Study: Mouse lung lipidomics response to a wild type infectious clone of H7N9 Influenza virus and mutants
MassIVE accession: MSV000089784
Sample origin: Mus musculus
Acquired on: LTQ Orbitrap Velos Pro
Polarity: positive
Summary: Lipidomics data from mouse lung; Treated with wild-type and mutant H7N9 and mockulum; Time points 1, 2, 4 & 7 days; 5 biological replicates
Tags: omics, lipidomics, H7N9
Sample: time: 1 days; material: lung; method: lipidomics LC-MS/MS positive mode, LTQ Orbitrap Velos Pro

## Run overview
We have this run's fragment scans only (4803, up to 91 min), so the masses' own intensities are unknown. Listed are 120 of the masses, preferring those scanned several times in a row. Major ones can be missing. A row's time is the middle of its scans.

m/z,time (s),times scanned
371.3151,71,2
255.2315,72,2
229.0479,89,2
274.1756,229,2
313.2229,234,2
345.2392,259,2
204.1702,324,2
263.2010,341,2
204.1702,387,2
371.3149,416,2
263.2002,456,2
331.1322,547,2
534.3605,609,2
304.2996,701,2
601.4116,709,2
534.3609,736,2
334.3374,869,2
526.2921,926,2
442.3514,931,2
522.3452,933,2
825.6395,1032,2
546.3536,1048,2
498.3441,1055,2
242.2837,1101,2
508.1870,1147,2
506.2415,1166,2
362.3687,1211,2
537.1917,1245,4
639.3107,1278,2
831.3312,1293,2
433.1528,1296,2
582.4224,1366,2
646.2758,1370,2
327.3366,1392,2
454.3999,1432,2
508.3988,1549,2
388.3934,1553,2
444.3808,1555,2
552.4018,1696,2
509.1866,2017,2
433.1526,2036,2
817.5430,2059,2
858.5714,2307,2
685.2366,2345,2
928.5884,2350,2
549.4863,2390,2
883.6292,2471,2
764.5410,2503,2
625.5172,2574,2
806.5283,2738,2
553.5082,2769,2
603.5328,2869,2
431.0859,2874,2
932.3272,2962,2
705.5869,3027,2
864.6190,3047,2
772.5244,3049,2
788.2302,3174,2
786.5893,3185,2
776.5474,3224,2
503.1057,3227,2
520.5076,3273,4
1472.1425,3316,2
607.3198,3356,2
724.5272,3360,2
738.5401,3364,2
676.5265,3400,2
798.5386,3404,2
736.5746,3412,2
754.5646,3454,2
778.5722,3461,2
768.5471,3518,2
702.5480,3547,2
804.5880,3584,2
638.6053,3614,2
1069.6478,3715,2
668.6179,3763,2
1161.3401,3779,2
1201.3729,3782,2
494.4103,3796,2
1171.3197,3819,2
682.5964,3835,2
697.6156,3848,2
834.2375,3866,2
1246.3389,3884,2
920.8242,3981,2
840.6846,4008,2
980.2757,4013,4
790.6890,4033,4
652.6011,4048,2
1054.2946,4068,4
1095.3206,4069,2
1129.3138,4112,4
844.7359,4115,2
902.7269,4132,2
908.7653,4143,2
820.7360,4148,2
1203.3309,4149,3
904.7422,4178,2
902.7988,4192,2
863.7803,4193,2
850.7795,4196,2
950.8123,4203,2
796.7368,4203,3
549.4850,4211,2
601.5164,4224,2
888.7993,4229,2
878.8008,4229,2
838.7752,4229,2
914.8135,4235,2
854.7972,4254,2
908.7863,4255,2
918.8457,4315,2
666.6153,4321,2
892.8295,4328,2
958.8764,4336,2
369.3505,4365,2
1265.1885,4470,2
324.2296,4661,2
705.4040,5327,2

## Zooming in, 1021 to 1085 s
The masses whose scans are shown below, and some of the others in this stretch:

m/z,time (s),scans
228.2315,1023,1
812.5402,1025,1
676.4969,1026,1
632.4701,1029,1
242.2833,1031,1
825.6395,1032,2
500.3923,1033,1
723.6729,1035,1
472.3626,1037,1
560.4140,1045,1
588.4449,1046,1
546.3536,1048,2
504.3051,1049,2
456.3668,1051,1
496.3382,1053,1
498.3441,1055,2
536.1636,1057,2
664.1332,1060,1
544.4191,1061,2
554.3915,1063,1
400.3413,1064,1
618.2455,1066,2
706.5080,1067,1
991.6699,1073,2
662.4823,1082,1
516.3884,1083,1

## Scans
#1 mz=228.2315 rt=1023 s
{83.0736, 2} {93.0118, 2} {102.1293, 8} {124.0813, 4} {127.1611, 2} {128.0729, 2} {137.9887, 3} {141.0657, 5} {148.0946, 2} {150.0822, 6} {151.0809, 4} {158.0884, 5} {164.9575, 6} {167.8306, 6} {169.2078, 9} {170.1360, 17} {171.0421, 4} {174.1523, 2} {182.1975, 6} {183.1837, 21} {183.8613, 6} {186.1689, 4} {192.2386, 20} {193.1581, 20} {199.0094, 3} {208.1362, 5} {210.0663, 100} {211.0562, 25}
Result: Ion formula probably C14H30NO+. Much of the strong signal is not assigned to this ion.

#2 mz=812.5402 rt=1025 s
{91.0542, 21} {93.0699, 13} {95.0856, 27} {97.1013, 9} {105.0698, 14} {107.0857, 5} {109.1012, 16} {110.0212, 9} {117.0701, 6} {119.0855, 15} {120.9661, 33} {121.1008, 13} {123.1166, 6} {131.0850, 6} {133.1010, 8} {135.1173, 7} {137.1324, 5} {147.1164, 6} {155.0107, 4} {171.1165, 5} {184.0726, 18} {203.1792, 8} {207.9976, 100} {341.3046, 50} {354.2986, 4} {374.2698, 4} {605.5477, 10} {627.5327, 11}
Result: C44H78NO10P, seen as [M+H]+: PS 38:4. Class: phosphatidylserine.
Assigned peaks: m/z 91.0542 C7H7+ | m/z 93.0699 C7H9+ | m/z 95.0856 C7H11+ | m/z 97.1013 C7H13+ | m/z 105.0698 C8H9+ | m/z 107.0857 C8H11+ | m/z 109.1012 C8H13+ | m/z 117.0701 C9H9+ | m/z 119.0855 C9H11+ | m/z 121.1008 C9H13+ | m/z 123.1166 C9H15+ | m/z 131.0850 C10H11+ | m/z 133.1010 C10H13+ | m/z 135.1173 C10H15+ | m/z 137.1324 C10H17+ | m/z 147.1164 C11H15+ | m/z 155.0107 C3H8O5P+ | m/z 171.1165 C13H15+ | m/z 184.0726 C5H15NO4P+ | m/z 203.1792 C15H23+ | m/z 341.3046 C21H41O3+ | m/z 354.2986 C21H40NO3+ | m/z 374.2698 C23H36NO3+ | m/z 627.5327 C41H71O4+

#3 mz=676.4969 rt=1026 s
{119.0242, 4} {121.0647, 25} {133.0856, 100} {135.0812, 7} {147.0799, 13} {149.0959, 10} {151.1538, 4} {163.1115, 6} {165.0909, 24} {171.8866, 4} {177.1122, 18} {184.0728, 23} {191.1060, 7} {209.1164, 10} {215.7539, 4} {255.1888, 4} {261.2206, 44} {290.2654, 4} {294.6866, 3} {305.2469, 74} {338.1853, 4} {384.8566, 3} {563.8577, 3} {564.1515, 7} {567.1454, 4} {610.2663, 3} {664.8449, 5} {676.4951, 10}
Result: Ion C36H70NO10+, likely [M+NH4]+ of C36H66O10; structure open. Estimated probability 0.95. Likely class: Phenol ethers.
Chance of each structure for C36H66O10 [M+NH4]+: CCCCCCCCCCCCc1ccc(OCCOCCOCCOCCOCCOCCOCCOCCOCCO)cc1 (21%) | something else (79%)
Assigned peaks: m/z 121.0647 C8H9O+ | m/z 135.0812 C9H11O+ | m/z 147.0799 C10H11O+ | m/z 149.0959 C10H13O+ | m/z 163.1115 C11H15O+ | m/z 165.0909 C10H13O2+ | m/z 191.1060 C12H15O2+ | m/z 209.1164 C12H17O3+ | m/z 261.2206 C18H29O+ | m/z 305.2469 C20H33O2+ | m/z 676.4951 C36H70NO10+ (precursor)

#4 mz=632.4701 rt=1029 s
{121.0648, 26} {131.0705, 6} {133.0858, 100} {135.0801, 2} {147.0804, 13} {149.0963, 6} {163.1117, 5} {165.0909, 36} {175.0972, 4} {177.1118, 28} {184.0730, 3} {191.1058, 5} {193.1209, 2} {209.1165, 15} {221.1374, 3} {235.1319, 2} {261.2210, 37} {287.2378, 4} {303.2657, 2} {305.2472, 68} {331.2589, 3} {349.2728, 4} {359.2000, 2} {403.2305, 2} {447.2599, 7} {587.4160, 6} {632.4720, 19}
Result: Ion C34H66NO9+, likely [M+NH4]+ of C34H62O9; structure open. Estimated probability 0.84.
Chance of each structure for C34H62O9 [M+NH4]+: CCCCCCCCCCc1ccc(OCCOCCOCCOCCOCCOCCOCCOCCOCC)cc1 (in silico) (8%) | CC(C)(C)CC(C)(C)CC(C)(C)c1ccc(OCCOCCOCCOCCOCCOCCOCCOCCO)cc1 (in silico) (3%) | something else (89%)
Assigned peaks: m/z 121.0648 C8H9O+ | m/z 131.0705 C6H11O3+ | m/z 147.0804 C10H11O+ | m/z 149.0963 C10H13O+ | m/z 163.1117 C11H15O+ | m/z 165.0909 C10H13O2+ | m/z 191.1058 C12H15O2+ | m/z 209.1165 C12H17O3+ | m/z 261.2210 C18H29O+ | m/z 305.2472 C20H33O2+ | m/z 447.2599 C22H39O9+ | m/z 587.4160 C32H59O9+ (loss of C2H7N) | m/z 632.4720 C34H66NO9+ (precursor)

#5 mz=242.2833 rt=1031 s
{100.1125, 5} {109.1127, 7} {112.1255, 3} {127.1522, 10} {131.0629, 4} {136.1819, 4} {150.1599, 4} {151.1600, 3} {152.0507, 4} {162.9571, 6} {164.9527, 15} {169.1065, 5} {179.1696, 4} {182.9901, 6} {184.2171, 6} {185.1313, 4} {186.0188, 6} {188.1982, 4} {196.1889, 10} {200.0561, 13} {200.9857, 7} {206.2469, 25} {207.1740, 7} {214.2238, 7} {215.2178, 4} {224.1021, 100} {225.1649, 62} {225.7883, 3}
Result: Ion formula probably C16H36N+.

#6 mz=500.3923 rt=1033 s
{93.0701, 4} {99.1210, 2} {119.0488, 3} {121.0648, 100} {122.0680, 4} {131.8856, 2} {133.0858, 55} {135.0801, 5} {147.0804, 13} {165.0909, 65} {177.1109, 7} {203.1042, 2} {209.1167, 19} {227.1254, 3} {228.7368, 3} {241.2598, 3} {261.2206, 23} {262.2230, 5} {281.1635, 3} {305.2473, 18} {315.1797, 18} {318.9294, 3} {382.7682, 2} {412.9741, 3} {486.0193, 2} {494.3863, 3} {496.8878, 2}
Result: Ion C28H54NO6+, likely [M+NH4]+ of C28H50O6; structure open. Estimated probability 0.90.
Chance of each structure for C28H50O6 [M+NH4]+: CCCCCCCCCCCCc1ccc(OCCOCCOCCOCCOCCO)cc1 (49%) | something else (51%)
Assigned peaks: m/z 121.0648 C8H9O+ | m/z 135.0801 C9H11O+ | m/z 147.0804 C10H11O+ | m/z 165.0909 C10H13O2+ | m/z 209.1167 C12H17O3+ | m/z 261.2206 C18H29O+ | m/z 315.1797 C16H27O6+

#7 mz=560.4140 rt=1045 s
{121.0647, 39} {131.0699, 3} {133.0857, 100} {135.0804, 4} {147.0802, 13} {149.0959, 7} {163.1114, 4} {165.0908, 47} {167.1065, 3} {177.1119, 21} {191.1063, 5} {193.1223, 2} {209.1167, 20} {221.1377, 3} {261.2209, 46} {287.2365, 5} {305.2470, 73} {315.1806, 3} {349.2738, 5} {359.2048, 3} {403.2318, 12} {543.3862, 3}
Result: Ion C30H58NO8+, likely [M+NH4]+ of C30H54O8; structure open. Estimated probability 0.96.
Chance of each structure for C30H54O8 [M+NH4]+: CCCCCCCCCCc1ccc(OCCOCCOCCOCCOCCOCCOCCO)cc1 (in silico) (12%) | something else (88%)
Assigned peaks: m/z 121.0647 C8H9O+ | m/z 135.0804 C9H11O+ | m/z 147.0802 C10H11O+ | m/z 149.0959 C10H13O+ | m/z 163.1114 C11H15O+ | m/z 165.0908 C10H13O2+ | m/z 191.1063 C12H15O2+ | m/z 209.1167 C12H17O3+ | m/z 261.2209 C18H29O+ | m/z 287.2365 C20H31O+ | m/z 305.2470 C20H33O2+ | m/z 403.2318 C20H35O8+

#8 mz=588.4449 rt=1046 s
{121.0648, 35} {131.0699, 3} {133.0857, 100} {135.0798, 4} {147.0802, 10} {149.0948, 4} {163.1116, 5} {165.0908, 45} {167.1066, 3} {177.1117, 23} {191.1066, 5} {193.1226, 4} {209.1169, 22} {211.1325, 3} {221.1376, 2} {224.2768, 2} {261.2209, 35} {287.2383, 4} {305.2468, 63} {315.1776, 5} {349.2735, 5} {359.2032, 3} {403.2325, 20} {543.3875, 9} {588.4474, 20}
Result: Ion C32H62NO8+, likely [M+NH4]+ of C32H58O8; structure open. Estimated probability 0.91.
Assigned peaks: m/z 121.0648 C8H9O+ | m/z 135.0798 C9H11O+ | m/z 147.0802 C10H11O+ | m/z 163.1116 C11H15O+ | m/z 165.0908 C10H13O2+ | m/z 191.1066 C12H15O2+ | m/z 209.1169 C12H17O3+ | m/z 261.2209 C18H29O+ | m/z 305.2468 C20H33O2+ | m/z 403.2325 C20H35O8+ | m/z 543.3875 C30H55O8+ (loss of C2H7N) | m/z 588.4474 C32H62NO8+ (precursor)

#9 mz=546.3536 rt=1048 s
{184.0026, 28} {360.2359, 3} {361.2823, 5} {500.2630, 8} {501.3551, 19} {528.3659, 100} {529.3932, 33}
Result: Ion formula C28H53NO7P+; adduct and structure open. A better scan would help confirm this. Much of the strong signal is not assigned to this ion.

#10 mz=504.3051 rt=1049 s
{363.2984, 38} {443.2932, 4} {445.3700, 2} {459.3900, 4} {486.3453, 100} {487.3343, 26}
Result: Ion formula C25H47NO7P+; adduct and structure open. A better scan would help confirm this. Much of the strong signal is not assigned to this ion.

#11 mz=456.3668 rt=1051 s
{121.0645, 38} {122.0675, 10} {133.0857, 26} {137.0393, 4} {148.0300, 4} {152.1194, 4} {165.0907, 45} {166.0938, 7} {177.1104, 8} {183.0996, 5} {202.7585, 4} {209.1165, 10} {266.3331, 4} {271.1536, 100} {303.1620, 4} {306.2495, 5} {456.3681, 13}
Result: Ion C26H50NO5+, likely [M+NH4]+ of C26H46O5; structure open. Estimated probability 0.79.
Chance of each structure for C26H46O5 [M+NH4]+: CCCCCCCCCCCCc1ccc(OCCOCCOCCOCCO)cc1 (in silico) (16%) | something else (84%)
Assigned peaks: m/z 121.0645 C8H9O+ | m/z 165.0907 C10H13O2+ | m/z 209.1165 C12H17O3+ | m/z 271.1536 C14H23O5+ | m/z 456.3681 C26H50NO5+ (precursor)

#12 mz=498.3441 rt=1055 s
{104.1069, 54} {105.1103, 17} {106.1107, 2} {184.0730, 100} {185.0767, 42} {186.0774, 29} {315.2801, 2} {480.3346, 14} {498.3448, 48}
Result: Ion formula probably C24H51NO7P+. What was isolated is the M+2 isotope of that ion. Estimated probability 0.84.

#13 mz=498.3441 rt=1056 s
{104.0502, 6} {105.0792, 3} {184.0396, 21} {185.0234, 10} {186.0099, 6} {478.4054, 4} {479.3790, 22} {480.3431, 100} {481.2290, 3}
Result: Ion formula probably C24H51NO7P+. What was isolated is the M+2 isotope of that ion.

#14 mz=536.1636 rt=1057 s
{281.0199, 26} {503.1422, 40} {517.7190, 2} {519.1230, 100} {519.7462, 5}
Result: Likely siloxane background ion. A better scan would help confirm this. Estimated probability 0.93.

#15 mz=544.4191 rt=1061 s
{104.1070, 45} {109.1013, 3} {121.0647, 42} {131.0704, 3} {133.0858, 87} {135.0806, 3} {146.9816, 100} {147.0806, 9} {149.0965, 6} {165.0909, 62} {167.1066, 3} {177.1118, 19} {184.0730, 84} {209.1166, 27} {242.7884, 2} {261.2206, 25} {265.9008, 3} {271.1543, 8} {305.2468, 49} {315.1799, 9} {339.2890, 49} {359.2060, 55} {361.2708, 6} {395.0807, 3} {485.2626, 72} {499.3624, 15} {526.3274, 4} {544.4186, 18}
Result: Losses from the precursor: C2H7N to 499.3624. Fragments with one fitting formula: 149.0965 C10H13O+, 133.0858 C6H13O3+, 121.0647 C8H9O+, 104.1070 C5H14NO+.

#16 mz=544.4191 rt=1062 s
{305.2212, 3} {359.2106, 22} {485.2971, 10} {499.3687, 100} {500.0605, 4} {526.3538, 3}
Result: Ion formula C30H58NO7+; adduct and structure open. A better scan would help confirm this. Much of the strong signal is not assigned to this ion.

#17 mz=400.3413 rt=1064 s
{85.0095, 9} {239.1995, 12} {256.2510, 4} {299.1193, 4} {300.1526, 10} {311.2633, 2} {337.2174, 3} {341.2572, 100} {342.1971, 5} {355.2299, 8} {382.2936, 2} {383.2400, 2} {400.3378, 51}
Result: Ranked ion formulas (unconfirmed): C23H46NO4+, score 0.39.

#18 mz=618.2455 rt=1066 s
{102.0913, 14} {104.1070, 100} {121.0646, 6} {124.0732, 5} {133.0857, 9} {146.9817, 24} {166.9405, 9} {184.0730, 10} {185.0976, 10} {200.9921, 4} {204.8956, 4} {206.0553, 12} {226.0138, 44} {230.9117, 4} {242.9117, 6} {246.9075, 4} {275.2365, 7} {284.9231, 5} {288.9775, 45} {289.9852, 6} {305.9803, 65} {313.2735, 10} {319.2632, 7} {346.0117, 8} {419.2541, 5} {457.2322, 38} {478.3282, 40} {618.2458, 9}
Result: Fragments with one fitting formula: 133.0857 C6H13O3+, 121.0646 C8H9O+, 104.1070 C5H14NO+, 102.0913 C5H12NO+.

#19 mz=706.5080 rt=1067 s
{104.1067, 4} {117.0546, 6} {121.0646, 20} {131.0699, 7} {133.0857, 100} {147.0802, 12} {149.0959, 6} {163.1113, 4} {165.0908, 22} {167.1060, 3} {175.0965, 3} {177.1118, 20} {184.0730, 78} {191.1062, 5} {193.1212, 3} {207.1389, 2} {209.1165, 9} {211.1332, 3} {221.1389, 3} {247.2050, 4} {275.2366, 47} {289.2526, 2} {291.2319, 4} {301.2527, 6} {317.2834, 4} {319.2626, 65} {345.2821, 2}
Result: Fragments with one fitting formula: 149.0959 C10H13O+, 133.0857 C6H13O3+, 121.0646 C8H9O+, 117.0546 C5H9O3+.

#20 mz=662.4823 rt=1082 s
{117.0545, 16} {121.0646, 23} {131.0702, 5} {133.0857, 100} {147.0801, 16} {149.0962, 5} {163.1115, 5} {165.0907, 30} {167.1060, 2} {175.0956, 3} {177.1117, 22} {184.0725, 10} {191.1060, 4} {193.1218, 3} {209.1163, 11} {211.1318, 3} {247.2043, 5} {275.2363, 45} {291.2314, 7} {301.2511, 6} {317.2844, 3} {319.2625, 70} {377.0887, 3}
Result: Ion formula probably C35H68NO10+. Estimated probability 0.52.
Assigned peaks: m/z 117.0545 C5H9O3+ | m/z 121.0646 C8H9O+ | m/z 131.0702 C6H11O3+ | m/z 147.0801 C10H11O+ | m/z 149.0962 C10H13O+ | m/z 163.1115 C11H15O+ | m/z 165.0907 C10H13O2+ | m/z 209.1163 C12H17O3+ | m/z 275.2363 C19H31O+ | m/z 291.2314 C19H31O2+ | m/z 301.2511 C21H33O+ | m/z 319.2625 C21H35O2+

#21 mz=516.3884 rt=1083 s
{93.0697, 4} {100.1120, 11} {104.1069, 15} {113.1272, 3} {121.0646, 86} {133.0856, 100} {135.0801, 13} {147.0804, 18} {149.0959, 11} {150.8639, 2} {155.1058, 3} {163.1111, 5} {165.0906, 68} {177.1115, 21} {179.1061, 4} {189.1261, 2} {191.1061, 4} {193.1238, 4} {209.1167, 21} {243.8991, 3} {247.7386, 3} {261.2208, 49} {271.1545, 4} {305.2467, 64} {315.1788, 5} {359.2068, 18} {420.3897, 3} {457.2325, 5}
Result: Ion C28H54NO7+, likely [M+NH4]+ of C28H50O7; structure open. Estimated probability 0.95.
Assigned peaks: m/z 121.0646 C8H9O+ | m/z 135.0801 C9H11O+ | m/z 147.0804 C10H11O+ | m/z 149.0959 C10H13O+ | m/z 163.1111 C11H15O+ | m/z 165.0906 C10H13O2+ | m/z 179.1061 C11H15O2+ | m/z 191.1061 C12H15O2+ | m/z 209.1167 C12H17O3+ | m/z 261.2208 C18H29O+ | m/z 315.1788 C16H27O6+ | m/z 359.2068 C18H31O7+

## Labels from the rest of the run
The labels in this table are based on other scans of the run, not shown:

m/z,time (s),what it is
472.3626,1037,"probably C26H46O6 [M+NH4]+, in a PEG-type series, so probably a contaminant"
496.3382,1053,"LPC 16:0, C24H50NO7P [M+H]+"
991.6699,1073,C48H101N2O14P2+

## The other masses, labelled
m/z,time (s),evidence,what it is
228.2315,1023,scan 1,tentatively C14H30NO+ (the spectrum may be mixed)
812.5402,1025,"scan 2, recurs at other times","putatively PS 38:4, C44H78NO10P [M+H]+ (perhaps background, or a peak's tail)"
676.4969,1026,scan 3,"probably C36H66O10 [M+NH4]+, in a PEG-type series, so probably a contaminant"
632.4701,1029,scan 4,"probably C34H62O9 [M+NH4]+, in a PEG-type series, so probably a contaminant"
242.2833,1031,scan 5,tentatively C16H36N+
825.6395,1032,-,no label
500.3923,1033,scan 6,probably C28H50O6 [M+NH4]+
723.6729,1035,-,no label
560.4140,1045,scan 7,"probably C30H54O8 [M+NH4]+, in a PEG-type series, so probably a contaminant"
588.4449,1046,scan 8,"probably C32H58O8 [M+NH4]+, in a PEG-type series, so probably a contaminant"
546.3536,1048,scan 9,probably C28H53NO7P+ (the spectrum may be mixed)
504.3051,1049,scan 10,probably C25H47NO7P+ (the spectrum may be mixed)
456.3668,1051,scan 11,probably C26H46O5 [M+NH4]+
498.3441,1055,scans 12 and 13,perhaps an isotope peak of C24H51NO7P+
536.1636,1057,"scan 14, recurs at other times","probably a siloxane background ion (perhaps background, or a peak's tail)"
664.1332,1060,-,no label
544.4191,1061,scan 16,"probably C30H58NO7+ (the spectrum may be mixed), in a PEG-type series, so probably a contaminant"
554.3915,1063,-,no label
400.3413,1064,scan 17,no label
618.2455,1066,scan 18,no label
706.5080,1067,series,"probably a PEG-type polymer or detergent, one of a series 44.026 Da apart in neutral mass"
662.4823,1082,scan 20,tentatively C35H68NO10+
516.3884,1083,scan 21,"probably C28H50O7 [M+NH4]+, in a PEG-type series, so probably a contaminant"